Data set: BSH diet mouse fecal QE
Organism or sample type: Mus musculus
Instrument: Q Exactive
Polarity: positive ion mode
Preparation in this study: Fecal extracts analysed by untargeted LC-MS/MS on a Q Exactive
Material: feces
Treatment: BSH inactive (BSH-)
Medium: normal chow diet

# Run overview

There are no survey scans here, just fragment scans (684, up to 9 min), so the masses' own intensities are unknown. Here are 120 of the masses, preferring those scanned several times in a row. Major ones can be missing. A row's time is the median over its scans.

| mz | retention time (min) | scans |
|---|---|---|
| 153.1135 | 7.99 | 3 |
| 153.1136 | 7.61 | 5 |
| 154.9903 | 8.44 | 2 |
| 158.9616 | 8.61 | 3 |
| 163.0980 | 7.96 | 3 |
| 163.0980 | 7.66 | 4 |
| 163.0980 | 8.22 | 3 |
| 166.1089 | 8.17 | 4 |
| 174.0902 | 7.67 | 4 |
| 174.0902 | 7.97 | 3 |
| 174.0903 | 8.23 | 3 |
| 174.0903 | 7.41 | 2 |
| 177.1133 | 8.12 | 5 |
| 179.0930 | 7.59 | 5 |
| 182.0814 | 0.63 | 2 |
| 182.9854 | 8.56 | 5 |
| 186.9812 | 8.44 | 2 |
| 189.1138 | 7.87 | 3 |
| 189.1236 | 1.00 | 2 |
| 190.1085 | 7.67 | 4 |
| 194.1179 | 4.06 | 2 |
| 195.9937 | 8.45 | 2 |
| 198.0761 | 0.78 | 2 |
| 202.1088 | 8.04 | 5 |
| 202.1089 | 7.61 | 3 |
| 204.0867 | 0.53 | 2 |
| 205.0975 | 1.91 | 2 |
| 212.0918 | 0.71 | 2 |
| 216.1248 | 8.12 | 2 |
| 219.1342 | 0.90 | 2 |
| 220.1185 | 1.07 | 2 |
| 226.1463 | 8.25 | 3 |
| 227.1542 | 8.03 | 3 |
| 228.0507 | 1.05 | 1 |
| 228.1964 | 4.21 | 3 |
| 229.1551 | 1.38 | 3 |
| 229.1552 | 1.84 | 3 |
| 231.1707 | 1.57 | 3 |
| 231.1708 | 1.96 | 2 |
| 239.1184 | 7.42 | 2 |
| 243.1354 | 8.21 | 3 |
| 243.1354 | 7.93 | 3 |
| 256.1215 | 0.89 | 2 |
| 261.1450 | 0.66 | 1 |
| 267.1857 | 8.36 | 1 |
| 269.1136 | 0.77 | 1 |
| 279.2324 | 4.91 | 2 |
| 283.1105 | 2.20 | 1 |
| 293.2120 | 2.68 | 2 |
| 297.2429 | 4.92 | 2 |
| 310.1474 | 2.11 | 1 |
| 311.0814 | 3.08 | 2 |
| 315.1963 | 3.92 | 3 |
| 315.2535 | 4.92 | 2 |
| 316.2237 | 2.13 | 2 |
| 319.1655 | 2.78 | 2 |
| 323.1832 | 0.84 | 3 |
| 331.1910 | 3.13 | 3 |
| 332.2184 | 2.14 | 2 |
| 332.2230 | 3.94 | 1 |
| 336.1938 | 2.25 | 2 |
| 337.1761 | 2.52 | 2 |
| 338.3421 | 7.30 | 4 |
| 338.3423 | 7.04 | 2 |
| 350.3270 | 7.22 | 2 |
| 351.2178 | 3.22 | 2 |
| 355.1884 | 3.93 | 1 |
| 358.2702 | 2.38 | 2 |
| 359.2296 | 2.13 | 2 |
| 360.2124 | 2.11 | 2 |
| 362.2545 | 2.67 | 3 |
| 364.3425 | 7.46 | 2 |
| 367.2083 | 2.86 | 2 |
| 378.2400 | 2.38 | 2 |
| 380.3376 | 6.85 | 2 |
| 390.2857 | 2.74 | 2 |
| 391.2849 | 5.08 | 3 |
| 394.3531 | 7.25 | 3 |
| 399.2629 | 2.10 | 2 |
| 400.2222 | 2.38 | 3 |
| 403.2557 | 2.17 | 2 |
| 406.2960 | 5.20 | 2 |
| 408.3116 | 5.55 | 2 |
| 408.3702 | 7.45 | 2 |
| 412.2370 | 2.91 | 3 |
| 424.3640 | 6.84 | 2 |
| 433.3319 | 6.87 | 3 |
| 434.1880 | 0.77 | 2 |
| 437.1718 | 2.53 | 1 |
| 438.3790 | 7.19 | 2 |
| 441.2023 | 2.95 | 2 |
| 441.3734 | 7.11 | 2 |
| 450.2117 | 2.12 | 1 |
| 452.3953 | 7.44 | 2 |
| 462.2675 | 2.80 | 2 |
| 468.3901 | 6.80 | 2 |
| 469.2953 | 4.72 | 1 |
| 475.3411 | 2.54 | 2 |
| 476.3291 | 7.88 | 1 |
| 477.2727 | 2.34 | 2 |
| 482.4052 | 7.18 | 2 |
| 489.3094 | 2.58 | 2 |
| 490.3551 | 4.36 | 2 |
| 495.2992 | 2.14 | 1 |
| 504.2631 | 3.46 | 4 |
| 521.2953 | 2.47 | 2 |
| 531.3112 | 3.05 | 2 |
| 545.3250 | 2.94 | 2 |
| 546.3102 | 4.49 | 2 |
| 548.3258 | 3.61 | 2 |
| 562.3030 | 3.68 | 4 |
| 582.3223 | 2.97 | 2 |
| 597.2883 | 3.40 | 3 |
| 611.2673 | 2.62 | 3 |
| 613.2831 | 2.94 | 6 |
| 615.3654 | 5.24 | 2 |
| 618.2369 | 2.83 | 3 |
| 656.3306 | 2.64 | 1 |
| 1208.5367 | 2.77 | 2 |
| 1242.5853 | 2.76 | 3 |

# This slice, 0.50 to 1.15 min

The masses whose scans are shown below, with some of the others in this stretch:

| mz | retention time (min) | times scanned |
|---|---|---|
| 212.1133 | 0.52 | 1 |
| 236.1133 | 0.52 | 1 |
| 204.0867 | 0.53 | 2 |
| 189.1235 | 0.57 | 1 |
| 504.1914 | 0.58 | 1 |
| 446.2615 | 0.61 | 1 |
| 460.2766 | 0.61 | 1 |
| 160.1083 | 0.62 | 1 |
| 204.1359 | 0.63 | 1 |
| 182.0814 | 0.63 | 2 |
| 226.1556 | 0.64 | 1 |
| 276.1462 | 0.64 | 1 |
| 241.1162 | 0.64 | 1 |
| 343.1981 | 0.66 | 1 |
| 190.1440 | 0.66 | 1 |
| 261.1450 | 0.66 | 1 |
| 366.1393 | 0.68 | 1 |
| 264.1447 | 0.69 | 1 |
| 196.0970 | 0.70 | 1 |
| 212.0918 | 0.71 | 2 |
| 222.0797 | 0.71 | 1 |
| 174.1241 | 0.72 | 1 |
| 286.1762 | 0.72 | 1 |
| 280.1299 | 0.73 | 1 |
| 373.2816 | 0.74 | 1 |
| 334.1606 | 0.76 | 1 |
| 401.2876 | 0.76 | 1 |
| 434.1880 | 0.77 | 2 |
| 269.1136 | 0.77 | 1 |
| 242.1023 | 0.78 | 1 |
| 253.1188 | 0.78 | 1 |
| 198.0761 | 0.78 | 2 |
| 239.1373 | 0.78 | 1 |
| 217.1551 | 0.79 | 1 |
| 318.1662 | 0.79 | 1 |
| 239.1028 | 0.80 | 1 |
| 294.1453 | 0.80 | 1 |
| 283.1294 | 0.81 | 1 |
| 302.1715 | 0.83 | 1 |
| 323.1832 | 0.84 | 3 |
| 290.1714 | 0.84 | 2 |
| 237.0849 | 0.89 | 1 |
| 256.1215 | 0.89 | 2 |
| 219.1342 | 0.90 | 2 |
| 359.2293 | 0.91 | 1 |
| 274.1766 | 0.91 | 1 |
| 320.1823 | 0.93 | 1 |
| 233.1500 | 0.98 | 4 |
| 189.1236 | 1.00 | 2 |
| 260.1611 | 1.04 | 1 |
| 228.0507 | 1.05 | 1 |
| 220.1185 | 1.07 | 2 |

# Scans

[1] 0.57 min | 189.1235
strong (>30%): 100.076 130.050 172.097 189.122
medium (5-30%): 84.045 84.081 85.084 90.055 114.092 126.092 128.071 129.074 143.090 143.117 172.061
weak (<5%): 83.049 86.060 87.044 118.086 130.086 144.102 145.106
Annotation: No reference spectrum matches. No formula scored well. Precursor loses NH3 to 172.097, C3H9N to 130.050. Fragments with one fitting formula: 172.097 C8H14NO3+, 130.050 C5H8NO3+, 128.071 C6H10NO2+, 126.092 C7H12NO+, 114.092 C6H12NO+, 100.076 C5H10NO+, 90.055 C3H8NO2+, 84.081 C5H10N+, 84.045 C4H6NO+. Possible markers: 84.045 (glutamate or glutamine fragment).

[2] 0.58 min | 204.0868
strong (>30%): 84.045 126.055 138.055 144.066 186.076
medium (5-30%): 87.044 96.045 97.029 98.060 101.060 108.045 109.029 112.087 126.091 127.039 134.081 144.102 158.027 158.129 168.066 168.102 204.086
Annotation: Ion formula C8H14NO5+; adduct and structure open. May be an in-source fragment.
Fragment ions: 204.086 C8H14NO5+ precursor | 186.076 C8H12NO4+ (loss of H2O) | 168.066 C8H10NO3+ (loss of 2 H2O) | 144.066 C6H10NO3+ (loss of C2H4O2) | 138.055 C7H8NO2+ | 134.081 C5H12NO3+ (loss of C3H2O2) | 127.039 C6H7O3+ (loss of C2H7NO2) | 126.091 C7H12NO+ (loss of CH2O4) | 126.055 C6H8NO2+ (loss of C2H6O3) | 109.029 C6H5O2+ | 108.045 C6H6NO+ | 101.060 C5H9O2+ | 98.060 C5H8NO+ | 97.029 C5H5O2+ | 96.045 C5H6NO+ | 87.044 C4H7O2+ | 84.045 C4H6NO+

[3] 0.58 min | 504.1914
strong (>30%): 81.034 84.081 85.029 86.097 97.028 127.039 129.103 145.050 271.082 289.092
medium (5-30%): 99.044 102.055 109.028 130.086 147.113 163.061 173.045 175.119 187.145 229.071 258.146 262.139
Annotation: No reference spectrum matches. Ranked ion formulas (unconfirmed): C23H30N5O6S+ 0.10. Fragments with one fitting formula: 173.045 C7H9O5+, 163.061 C6H11O5+, 147.113 C6H15N2O2+, 145.050 C6H9O4+, 130.086 C6H12NO2+, 129.103 C6H13N2O+, 127.039 C6H7O3+, 109.028 C6H5O2+, 102.055 C4H8NO2+, 99.044 C5H7O2+, 97.028 C5H5O2+, 86.097 C5H12N+, 85.029 C4H5O2+, 84.081 C5H10N+, 81.034 C5H5O+. Possible markers: 163.061 (hexose oxonium), 86.097 (leucine or isoleucine immonium), 84.081 (lysine or pipecolate immonium).

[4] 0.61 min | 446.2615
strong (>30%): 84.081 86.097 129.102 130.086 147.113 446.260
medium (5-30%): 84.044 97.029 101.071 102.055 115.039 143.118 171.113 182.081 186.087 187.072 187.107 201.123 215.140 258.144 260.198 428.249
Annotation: Likely formula C19H35N5O7 ([M+H]+, ion C19H36N5O7+).
Fragment ions: 446.260 C19H36N5O7+ precursor | 260.198 C12H26N3O3+ | 258.144 C11H20N3O4+ | 215.140 C10H19N2O3+ | 201.123 C9H17N2O3+ | 187.107 C8H15N2O3+ | 187.072 C7H11N2O4+ | 186.087 C7H12N3O3+ | 182.081 C9H12NO3+ | 171.113 C8H15N2O2+ | 147.113 C6H15N2O2+ | 143.118 C7H15N2O+ | 130.086 C6H12NO2+ | 129.102 C6H13N2O+ | 115.039 C5H7O3+ | 102.055 C4H8NO2+ | 101.071 C4H9N2O+ | 97.029 C5H5O2+ | 86.097 C5H12N+ | 84.081 C5H10N+ | 84.044 C4H6NO+

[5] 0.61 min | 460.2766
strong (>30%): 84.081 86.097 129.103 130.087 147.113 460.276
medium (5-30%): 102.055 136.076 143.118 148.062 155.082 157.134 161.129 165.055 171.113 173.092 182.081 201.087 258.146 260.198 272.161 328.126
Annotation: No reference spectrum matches. Ranked ion formulas (unconfirmed): C20H38N5O7+ 0.16. Fragments with one fitting formula: 173.092 C7H13N2O3+, 171.113 C8H15N2O2+, 161.129 C7H17N2O2+, 157.134 C8H17N2O+, 155.082 C7H11N2O2+, 148.062 C6H6N5+, 147.113 C6H15N2O2+, 143.118 C7H15N2O+, 136.076 C8H10NO+, 130.087 C6H12NO2+, 129.103 C6H13N2O+, 102.055 C4H8NO2+, 86.097 C5H12N+, 84.081 C5H10N+. Possible markers: 136.076 (tyrosine immonium), 86.097 (leucine or isoleucine immonium), 84.081 (lysine or pipecolate immonium).

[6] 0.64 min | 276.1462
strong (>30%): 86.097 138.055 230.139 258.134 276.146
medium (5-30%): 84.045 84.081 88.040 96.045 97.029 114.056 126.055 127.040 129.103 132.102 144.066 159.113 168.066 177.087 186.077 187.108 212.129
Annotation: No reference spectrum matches. No formula scored well. Precursor loses CH2O2 + H2O to 212.129. Fragments with one fitting formula: 159.113 C7H15N2O2+, 144.066 C6H10NO3+, 132.102 C6H14NO2+, 129.103 C6H13N2O+, 127.040 C6H7O3+, 126.055 C6H8NO2+, 114.056 C5H8NO2+, 97.029 C5H5O2+, 96.045 C5H6NO+, 88.040 C3H6NO2+, 86.097 C5H12N+, 84.081 C5H10N+, 84.045 C4H6NO+. Possible markers: 86.097 (leucine or isoleucine immonium).

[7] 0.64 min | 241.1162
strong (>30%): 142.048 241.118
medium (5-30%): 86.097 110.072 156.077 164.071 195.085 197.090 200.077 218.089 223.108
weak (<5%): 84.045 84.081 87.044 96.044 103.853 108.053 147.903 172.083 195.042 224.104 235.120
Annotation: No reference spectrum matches. Ranked ion formulas (unconfirmed): C9H18N2NaO4+ 0.08. Fragments with one fitting formula: 110.072 C5H8N3+, 96.044 C5H6NO+, 87.044 C4H7O2+, 86.097 C5H12N+, 84.081 C5H10N+. Possible markers: 110.072 (histidine immonium), 86.097 (leucine or isoleucine immonium).

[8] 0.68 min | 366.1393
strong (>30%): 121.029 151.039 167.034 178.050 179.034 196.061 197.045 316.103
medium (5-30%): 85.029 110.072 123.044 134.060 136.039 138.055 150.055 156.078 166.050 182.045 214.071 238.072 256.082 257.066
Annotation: Tentatively N-acetyl-9-O-acetyl-2-O-methyl-alpha-neuraminic acid, COC1(C(=O)O)CC(O)C(NC(C)=O)C(C(O)C(O)COC(C)=O)O1 or a related isomer (C14H23NO10, [M+H]+).
Possible structures for C14H23NO10 [M+H]+ (probability): N-acetyl-9-O-acetyl-2-O-methyl-alpha-neuraminic acid, COC1(C(=O)O)CC(O)C(NC(C)=O)C(C(O)C(O)COC(C)=O)O1 (0.39) | COC(COC(C)=O)C(O)C1OC(O)(C(=O)O)CC(O)C1NC(C)=O (0.06) | COC1(C(=O)O)CC(OC(C)=O)C(NC(C)=O)C(C(O)C(O)CO)O1 (0.04) | COC(CO)C(O)C1OC(O)(C(=O)O)CC(OC(C)=O)C1NC(C)=O (0.03) | COC(C(O)C(C)=O)C(O)C1OC(O)(C(=O)O)CC(O)C1NC(C)=O (0.03) | other (0.45)
Fragment ions: 316.103 C13H18NO8+ | 257.066 C11H13O7+ | 256.082 C11H14NO6+ | 238.072 C11H12NO5+ | 214.071 C9H12NO5+ | 197.045 C9H9O5+ | 196.061 C9H10NO4+ | 182.045 C8H8NO4+ | 179.034 C9H7O4+ | 178.050 C9H8NO3+ | 167.034 C8H7O4+ | 166.050 C8H8NO3+ | 151.039 C8H7O3+ | 150.055 C8H8NO2+ | 138.055 C7H8NO2+ | 136.039 C7H6NO2+ | 134.060 C8H8NO+ | 123.044 C7H7O2+ | 121.029 C7H5O2+ | 85.029 C4H5O2+

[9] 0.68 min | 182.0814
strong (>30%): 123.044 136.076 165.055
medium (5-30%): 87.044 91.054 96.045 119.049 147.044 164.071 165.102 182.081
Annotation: [M+H]+ of Tyrosine (C9H11NO3); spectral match. NC(Cc1ccc(O)cc1)C(=O)O.
Fragment ions: 182.081 C9H12NO3+ precursor | 165.055 C9H9O3+ (loss of NH3) | 147.044 C9H7O2+ (loss of H2O + NH3) | 136.076 C8H10NO+ (loss of CH2O2) | 123.044 C7H7O2+ (loss of C2H5NO) | 119.049 C8H7O+ (loss of CH5NO2) | 91.054 C7H7+ (loss of C2H5NO3)

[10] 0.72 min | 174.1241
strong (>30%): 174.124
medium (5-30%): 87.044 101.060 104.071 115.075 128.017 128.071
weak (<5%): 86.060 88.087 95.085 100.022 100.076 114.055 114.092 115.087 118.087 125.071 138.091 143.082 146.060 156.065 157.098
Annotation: Likely formula C7H15N3O2 ([M+H]+, ion C7H16N3O2+).
Possible structures for C7H15N3O2 [M+H]+ (probability): CN=C(NC)NCCCC(=O)O (in silico) (0.20) | other (0.80)
Fragment ions: 174.124 C7H16N3O2+ precursor | 157.098 C7H13N2O2+ (loss of NH3) | 143.082 C6H11N2O2+ (loss of CH5N) | 128.071 C6H10NO2+ (loss of CH6N2) | 125.071 C6H9N2O+ | 118.087 C5H12NO2+ (loss of C2H4N2) | 115.087 C5H11N2O+ (loss of C2H5NO) | 115.075 C6H11O2+ (loss of CH5N3) | 114.092 C6H12NO+ (loss of CH4N2O) | 114.055 C5H8NO2+ (loss of C2H8N2) | 104.071 C4H10NO2+ (loss of C3H6N2) | 101.060 C5H9O2+ (loss of C2H7N3) | 100.076 C5H10NO+ (loss of C2H6N2O) | 88.087 C3H10N3+ (loss of C4H6O2) | 87.044 C4H7O2+ (loss of C3H9N3) | 86.060 C4H8NO+ (loss of C3H8N2O)

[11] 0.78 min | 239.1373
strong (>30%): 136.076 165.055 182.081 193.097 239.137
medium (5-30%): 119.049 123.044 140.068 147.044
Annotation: Likely formula C10H20N2O3 ([M+Na]+, ion C10H20N2NaO3+).

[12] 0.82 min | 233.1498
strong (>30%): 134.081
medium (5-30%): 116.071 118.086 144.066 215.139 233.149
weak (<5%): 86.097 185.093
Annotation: Likely formula C10H20N2O4 ([M+H]+, ion C10H21N2O4+).
Fragment ions: 233.149 C10H21N2O4+ precursor | 215.139 C10H19N2O3+ (loss of H2O) | 144.066 C6H10NO3+ (loss of C4H11NO) | 134.081 C5H12NO3+ (loss of C5H9NO) | 118.086 C5H12NO2+ | 116.071 C5H10NO2+

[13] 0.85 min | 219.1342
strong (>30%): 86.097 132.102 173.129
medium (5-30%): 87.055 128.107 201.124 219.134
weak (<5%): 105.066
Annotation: [M+H]+, C9H18N2O4, CC(C)CC(NC(=O)C(N)CO)C(=O)O, Serylleucine [level 2] Regioisomers cannot be ruled out by MS2.
Fragment ions: 219.134 C9H19N2O4+ precursor | 201.124 C9H17N2O3+ (loss of H2O) | 173.129 C8H17N2O2+ (loss of CH2O2) | 132.102 C6H14NO2+ (loss of C3H5NO2) | 87.055 C3H7N2O+ | 86.097 C5H12N+

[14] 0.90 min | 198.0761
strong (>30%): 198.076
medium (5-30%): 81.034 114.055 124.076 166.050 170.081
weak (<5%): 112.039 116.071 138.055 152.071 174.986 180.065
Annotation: Ion formula C9H12NO4+; adduct and structure open.
Fragment ions: 198.076 C9H12NO4+ precursor | 180.065 C9H10NO3+ (loss of H2O) | 170.081 C8H12NO3+ (loss of CO) | 166.050 C8H8NO3+ (loss of CH4O) | 152.071 C8H10NO2+ (loss of CH2O2) | 138.055 C7H8NO2+ (loss of C2H4O2) | 124.076 C7H10NO+ (loss of C2H2O3) | 116.071 C5H10NO2+ (loss of C4H2O2) | 114.055 C5H8NO2+ (loss of C4H4O2) | 112.039 C5H6NO2+ (loss of C4H6O2) | 81.034 C5H5O+

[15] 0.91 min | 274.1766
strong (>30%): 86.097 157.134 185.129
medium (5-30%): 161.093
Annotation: Likely formula C12H23N3O4 ([M+H]+, ion C12H24N3O4+). Likely class: Polypeptides.
Possible structures for C12H23N3O4 [M+H]+ (probability): Ile-Ala-Ala, CCC(C)C(N)C(=O)NC(C)C(=O)NC(C)C(=O)O (0.13) | Leu-Ala-Ala, CC(C)CC(N)C(=O)NC(C)C(=O)NC(C)C(=O)O (0.07) | Ala-Ile-Ala, CCC(C)C(NC(=O)C(C)N)C(=O)NC(C)C(=O)O (0.05) | Ala-Leu-Ala, CC(C)CC(NC(=O)C(C)N)C(=O)NC(C)C(=O)O (0.03) | other (0.72)
Fragment ions: 185.129 C9H17N2O2+ (loss of C3H7NO2) | 161.093 C6H13N2O3+ | 157.134 C8H17N2O+ | 86.097 C5H12N+

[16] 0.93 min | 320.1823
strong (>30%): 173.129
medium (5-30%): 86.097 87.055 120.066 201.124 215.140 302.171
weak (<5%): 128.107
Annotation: Likely formula C13H25N3O6 ([M+H]+, ion C13H26N3O6+). Likely class: Polypeptides.
Fragment ions: 302.171 C13H24N3O5+ (loss of H2O) | 215.140 C10H19N2O3+ | 201.124 C9H17N2O3+ | 173.129 C8H17N2O2+ | 128.107 C7H14NO+ | 120.066 C4H10NO3+ | 87.055 C3H7N2O+ | 86.097 C5H12N+

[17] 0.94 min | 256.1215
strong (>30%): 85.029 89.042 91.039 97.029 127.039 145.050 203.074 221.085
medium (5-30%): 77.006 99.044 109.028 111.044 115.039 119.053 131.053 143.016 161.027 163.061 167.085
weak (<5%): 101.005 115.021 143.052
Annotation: Tentatively IPTG, CC(C)SC1OC(CO)C(O)C(O)C1O (C9H18O5S, [M+NH4]+).
Possible structures for C9H18O5S [M+NH4]+ (probability): IPTG, CC(C)SC1OC(CO)C(O)C(O)C1O (0.59) | 2-(hydroxymethyl)-6-propylsulfanyloxane-3,4,5-triol, CCCSC1OC(CO)C(O)C(O)C1O (0.11) | CC(C)SC1OC(C(O)CO)C(O)C1O (0.04) | CCCSC1OC(C(O)CO)C(O)C1O (0.03) | other (0.23)
Fragment ions: 221.085 C9H17O4S+ (loss of H2O + NH3) | 203.074 C9H15O3S+ (loss of 2 H2O + NH3) | 163.061 C6H11O5+ | 161.027 C6H9O3S+ | 145.050 C6H9O4+ | 143.052 C7H11OS+ | 143.016 C6H7O2S+ | 131.053 C6H11OS+ | 127.039 C6H7O3+ | 119.053 C5H11OS+ | 115.039 C5H7O3+ | 115.021 C5H7OS+ | 111.044 C6H7O2+ | 109.028 C6H5O2+ | 101.005 C4H5OS+ | 99.044 C5H7O2+ | 97.029 C5H5O2+ | 91.039 C3H7O3+ | 89.042 C4H9S+ | 85.029 C4H5O2+ | 77.006 C2H5OS+

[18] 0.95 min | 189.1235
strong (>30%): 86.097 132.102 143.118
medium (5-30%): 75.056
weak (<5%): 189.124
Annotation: Likely formula C8H16N2O3 ([M+H]+, ion C8H17N2O3+). Likely class: Carboxylic acids and derivatives.
Possible structures for C8H16N2O3 [M+H]+ (probability): Gly-Ile, CCC(C)C(NC(=O)CN)C(=O)O (0.16) | Gly-Leu, CC(C)CC(NC(=O)CN)C(=O)O (0.12) | other (0.72)
Fragment ions: 189.124 C8H17N2O3+ precursor | 143.118 C7H15N2O+ (loss of CH2O2) | 132.102 C6H14NO2+ (loss of C2H3NO) | 86.097 C5H12N+ | 75.056 C2H7N2O+

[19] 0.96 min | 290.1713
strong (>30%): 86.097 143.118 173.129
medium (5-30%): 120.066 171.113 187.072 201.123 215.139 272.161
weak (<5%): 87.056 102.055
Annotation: Likely formula C12H23N3O5 ([M+H]+, ion C12H24N3O5+). Likely class: Carboxylic acids and derivatives.
Possible structures for C12H23N3O5 [M+H]+ (probability): Leu-Ser-Ala, CC(C)CC(N)C(=O)NC(CO)C(=O)NC(C)C(=O)O (0.08) | Ser-Leu-Ala, CC(C)CC(NC(=O)C(N)CO)C(=O)NC(C)C(=O)O (0.07) | Gly-Leu-Thr, CC(C)CC(NC(=O)CN)C(=O)NC(C(=O)O)C(C)O (0.06) | other (0.79)
Fragment ions: 272.161 C12H22N3O4+ (loss of H2O) | 215.139 C10H19N2O3+ (loss of C2H5NO2) | 201.123 C9H17N2O3+ (loss of C3H7NO2) | 187.072 C7H11N2O4+ | 173.129 C8H17N2O2+ | 171.113 C8H15N2O2+ | 143.118 C7H15N2O+ | 120.066 C4H10NO3+ | 86.097 C5H12N+

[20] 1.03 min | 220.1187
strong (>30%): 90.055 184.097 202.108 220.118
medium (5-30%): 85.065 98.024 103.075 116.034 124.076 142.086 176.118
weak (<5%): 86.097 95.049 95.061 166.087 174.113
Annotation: pantothenic acid, C9H17NO5, [M+H]+, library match (level 2). SMILES O=C(O)CCNC(=O)C(O)C(C)(C)CO.
Fragment ions: 220.118 C9H18NO5+ precursor | 202.108 C9H16NO4+ (loss of H2O) | 184.097 C9H14NO3+ (loss of 2 H2O) | 174.113 C8H16NO3+ (loss of CH2O2) | 166.087 C9H12NO2+ (loss of 3 H2O) | 142.086 C7H12NO2+ (loss of C2H6O3) | 124.076 C7H10NO+ | 116.034 C4H6NO3+ (piece *C(=O)NCCC(=O)O) | 103.075 C5H11O2+ (piece *C(O)C(C)(C)CO) | 98.024 C4H4NO2+ | 95.049 C6H7O+ | 90.055 C3H8NO2+ | 86.097 C5H12N+ | 85.065 C5H9O+

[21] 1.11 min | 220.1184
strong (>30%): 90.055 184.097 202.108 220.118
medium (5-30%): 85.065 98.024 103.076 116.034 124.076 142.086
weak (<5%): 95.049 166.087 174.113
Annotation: [M+H]+ of pantothenic acid (C9H17NO5); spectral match. CC(C)(CO)C(O)C(=O)NCCC(=O)O.
Fragment ions: 220.118 C9H18NO5+ precursor | 202.108 C9H16NO4+ (loss of H2O) | 184.097 C9H14NO3+ (loss of 2 H2O) | 174.113 C8H16NO3+ (loss of CH2O2) | 166.087 C9H12NO2+ (loss of 3 H2O) | 142.086 C7H12NO2+ (loss of C2H6O3) | 124.076 C7H10NO+ | 116.034 C4H6NO3+ (piece *C(=O)NCCC(=O)O) | 103.076 C5H11O2+ (piece *C(O)C(C)(C)CO) | 98.024 C4H4NO2+ | 95.049 C6H7O+ | 90.055 C3H8NO2+ | 85.065 C5H9O+

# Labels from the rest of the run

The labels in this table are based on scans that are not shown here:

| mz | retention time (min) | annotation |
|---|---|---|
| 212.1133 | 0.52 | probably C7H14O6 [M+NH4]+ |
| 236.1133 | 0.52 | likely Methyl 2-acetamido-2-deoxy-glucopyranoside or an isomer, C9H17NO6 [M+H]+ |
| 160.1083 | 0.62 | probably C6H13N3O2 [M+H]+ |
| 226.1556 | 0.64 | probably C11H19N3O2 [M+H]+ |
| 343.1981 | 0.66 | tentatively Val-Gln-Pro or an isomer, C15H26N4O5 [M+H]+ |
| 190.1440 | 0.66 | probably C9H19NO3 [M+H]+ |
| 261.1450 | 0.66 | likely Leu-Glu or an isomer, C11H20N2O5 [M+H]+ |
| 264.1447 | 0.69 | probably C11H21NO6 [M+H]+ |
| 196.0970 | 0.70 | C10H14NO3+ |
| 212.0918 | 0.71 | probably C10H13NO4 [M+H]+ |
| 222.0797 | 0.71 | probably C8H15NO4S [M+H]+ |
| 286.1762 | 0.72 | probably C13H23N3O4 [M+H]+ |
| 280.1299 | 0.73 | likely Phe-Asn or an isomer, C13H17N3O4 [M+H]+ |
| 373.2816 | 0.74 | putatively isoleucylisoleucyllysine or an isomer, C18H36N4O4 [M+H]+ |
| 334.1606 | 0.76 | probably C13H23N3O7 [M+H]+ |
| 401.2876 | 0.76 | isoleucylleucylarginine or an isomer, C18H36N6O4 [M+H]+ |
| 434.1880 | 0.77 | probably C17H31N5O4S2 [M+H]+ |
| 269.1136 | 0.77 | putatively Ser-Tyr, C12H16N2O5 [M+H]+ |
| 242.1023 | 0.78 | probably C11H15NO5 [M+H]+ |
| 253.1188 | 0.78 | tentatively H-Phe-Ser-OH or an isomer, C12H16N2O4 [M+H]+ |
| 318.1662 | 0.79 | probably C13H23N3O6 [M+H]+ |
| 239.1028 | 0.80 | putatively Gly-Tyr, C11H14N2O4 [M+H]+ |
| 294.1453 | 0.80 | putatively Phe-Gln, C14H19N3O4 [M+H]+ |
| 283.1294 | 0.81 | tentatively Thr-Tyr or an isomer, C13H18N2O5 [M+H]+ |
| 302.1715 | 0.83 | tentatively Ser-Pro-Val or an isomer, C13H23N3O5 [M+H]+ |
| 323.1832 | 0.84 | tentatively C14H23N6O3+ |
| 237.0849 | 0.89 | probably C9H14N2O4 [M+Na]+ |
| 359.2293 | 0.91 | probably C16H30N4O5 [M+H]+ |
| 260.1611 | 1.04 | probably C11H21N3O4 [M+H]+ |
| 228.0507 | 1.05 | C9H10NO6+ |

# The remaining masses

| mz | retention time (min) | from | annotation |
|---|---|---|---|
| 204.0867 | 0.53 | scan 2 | C8H14NO5+ |
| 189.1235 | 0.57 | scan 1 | unknown |
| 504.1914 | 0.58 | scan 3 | unknown |
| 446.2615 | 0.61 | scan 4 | probably C19H35N5O7 [M+H]+ |
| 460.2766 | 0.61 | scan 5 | unknown |
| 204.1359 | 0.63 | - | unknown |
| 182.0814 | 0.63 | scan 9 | putatively Tyrosine, C9H11NO3 [M+H]+ |
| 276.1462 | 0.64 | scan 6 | unknown |
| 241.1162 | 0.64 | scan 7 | unknown |
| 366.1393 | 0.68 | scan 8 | tentatively N-acetyl-9-O-acetyl-2-O-methyl-alpha-neuraminic acid or an isomer, C14H23NO10 [M+H]+ |
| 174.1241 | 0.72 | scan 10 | probably C7H15N3O2 [M+H]+ |
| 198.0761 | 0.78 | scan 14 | C9H12NO4+ |
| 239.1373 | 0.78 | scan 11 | probably C10H20N2O3 [M+Na]+ |
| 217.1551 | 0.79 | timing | probably [M+H]+ of the molecule that gives 239.1373 (C10H20N2O3) |
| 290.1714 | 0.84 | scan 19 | probably C12H23N3O5 [M+H]+ |
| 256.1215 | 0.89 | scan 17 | tentatively IPTG, C9H18O5S [M+NH4]+, usually a lab contaminant |
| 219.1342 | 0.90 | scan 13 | putatively Serylleucine or an isomer, C9H18N2O4 [M+H]+ |
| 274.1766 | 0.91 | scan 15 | probably C12H23N3O4 [M+H]+ |
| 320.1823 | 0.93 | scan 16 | probably C13H25N3O6 [M+H]+ |
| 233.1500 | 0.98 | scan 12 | probably C10H20N2O4 [M+H]+ |
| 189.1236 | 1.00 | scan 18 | probably C8H16N2O3 [M+H]+ |
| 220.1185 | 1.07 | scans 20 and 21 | putatively pantothenic acid, C9H17NO5 [M+H]+ |

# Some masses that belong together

- At 0.78 min, 2 masses probably come from one molecule, C10H20N2O3: 239.1373 [M+Na]+ and 217.1551 [M+H]+.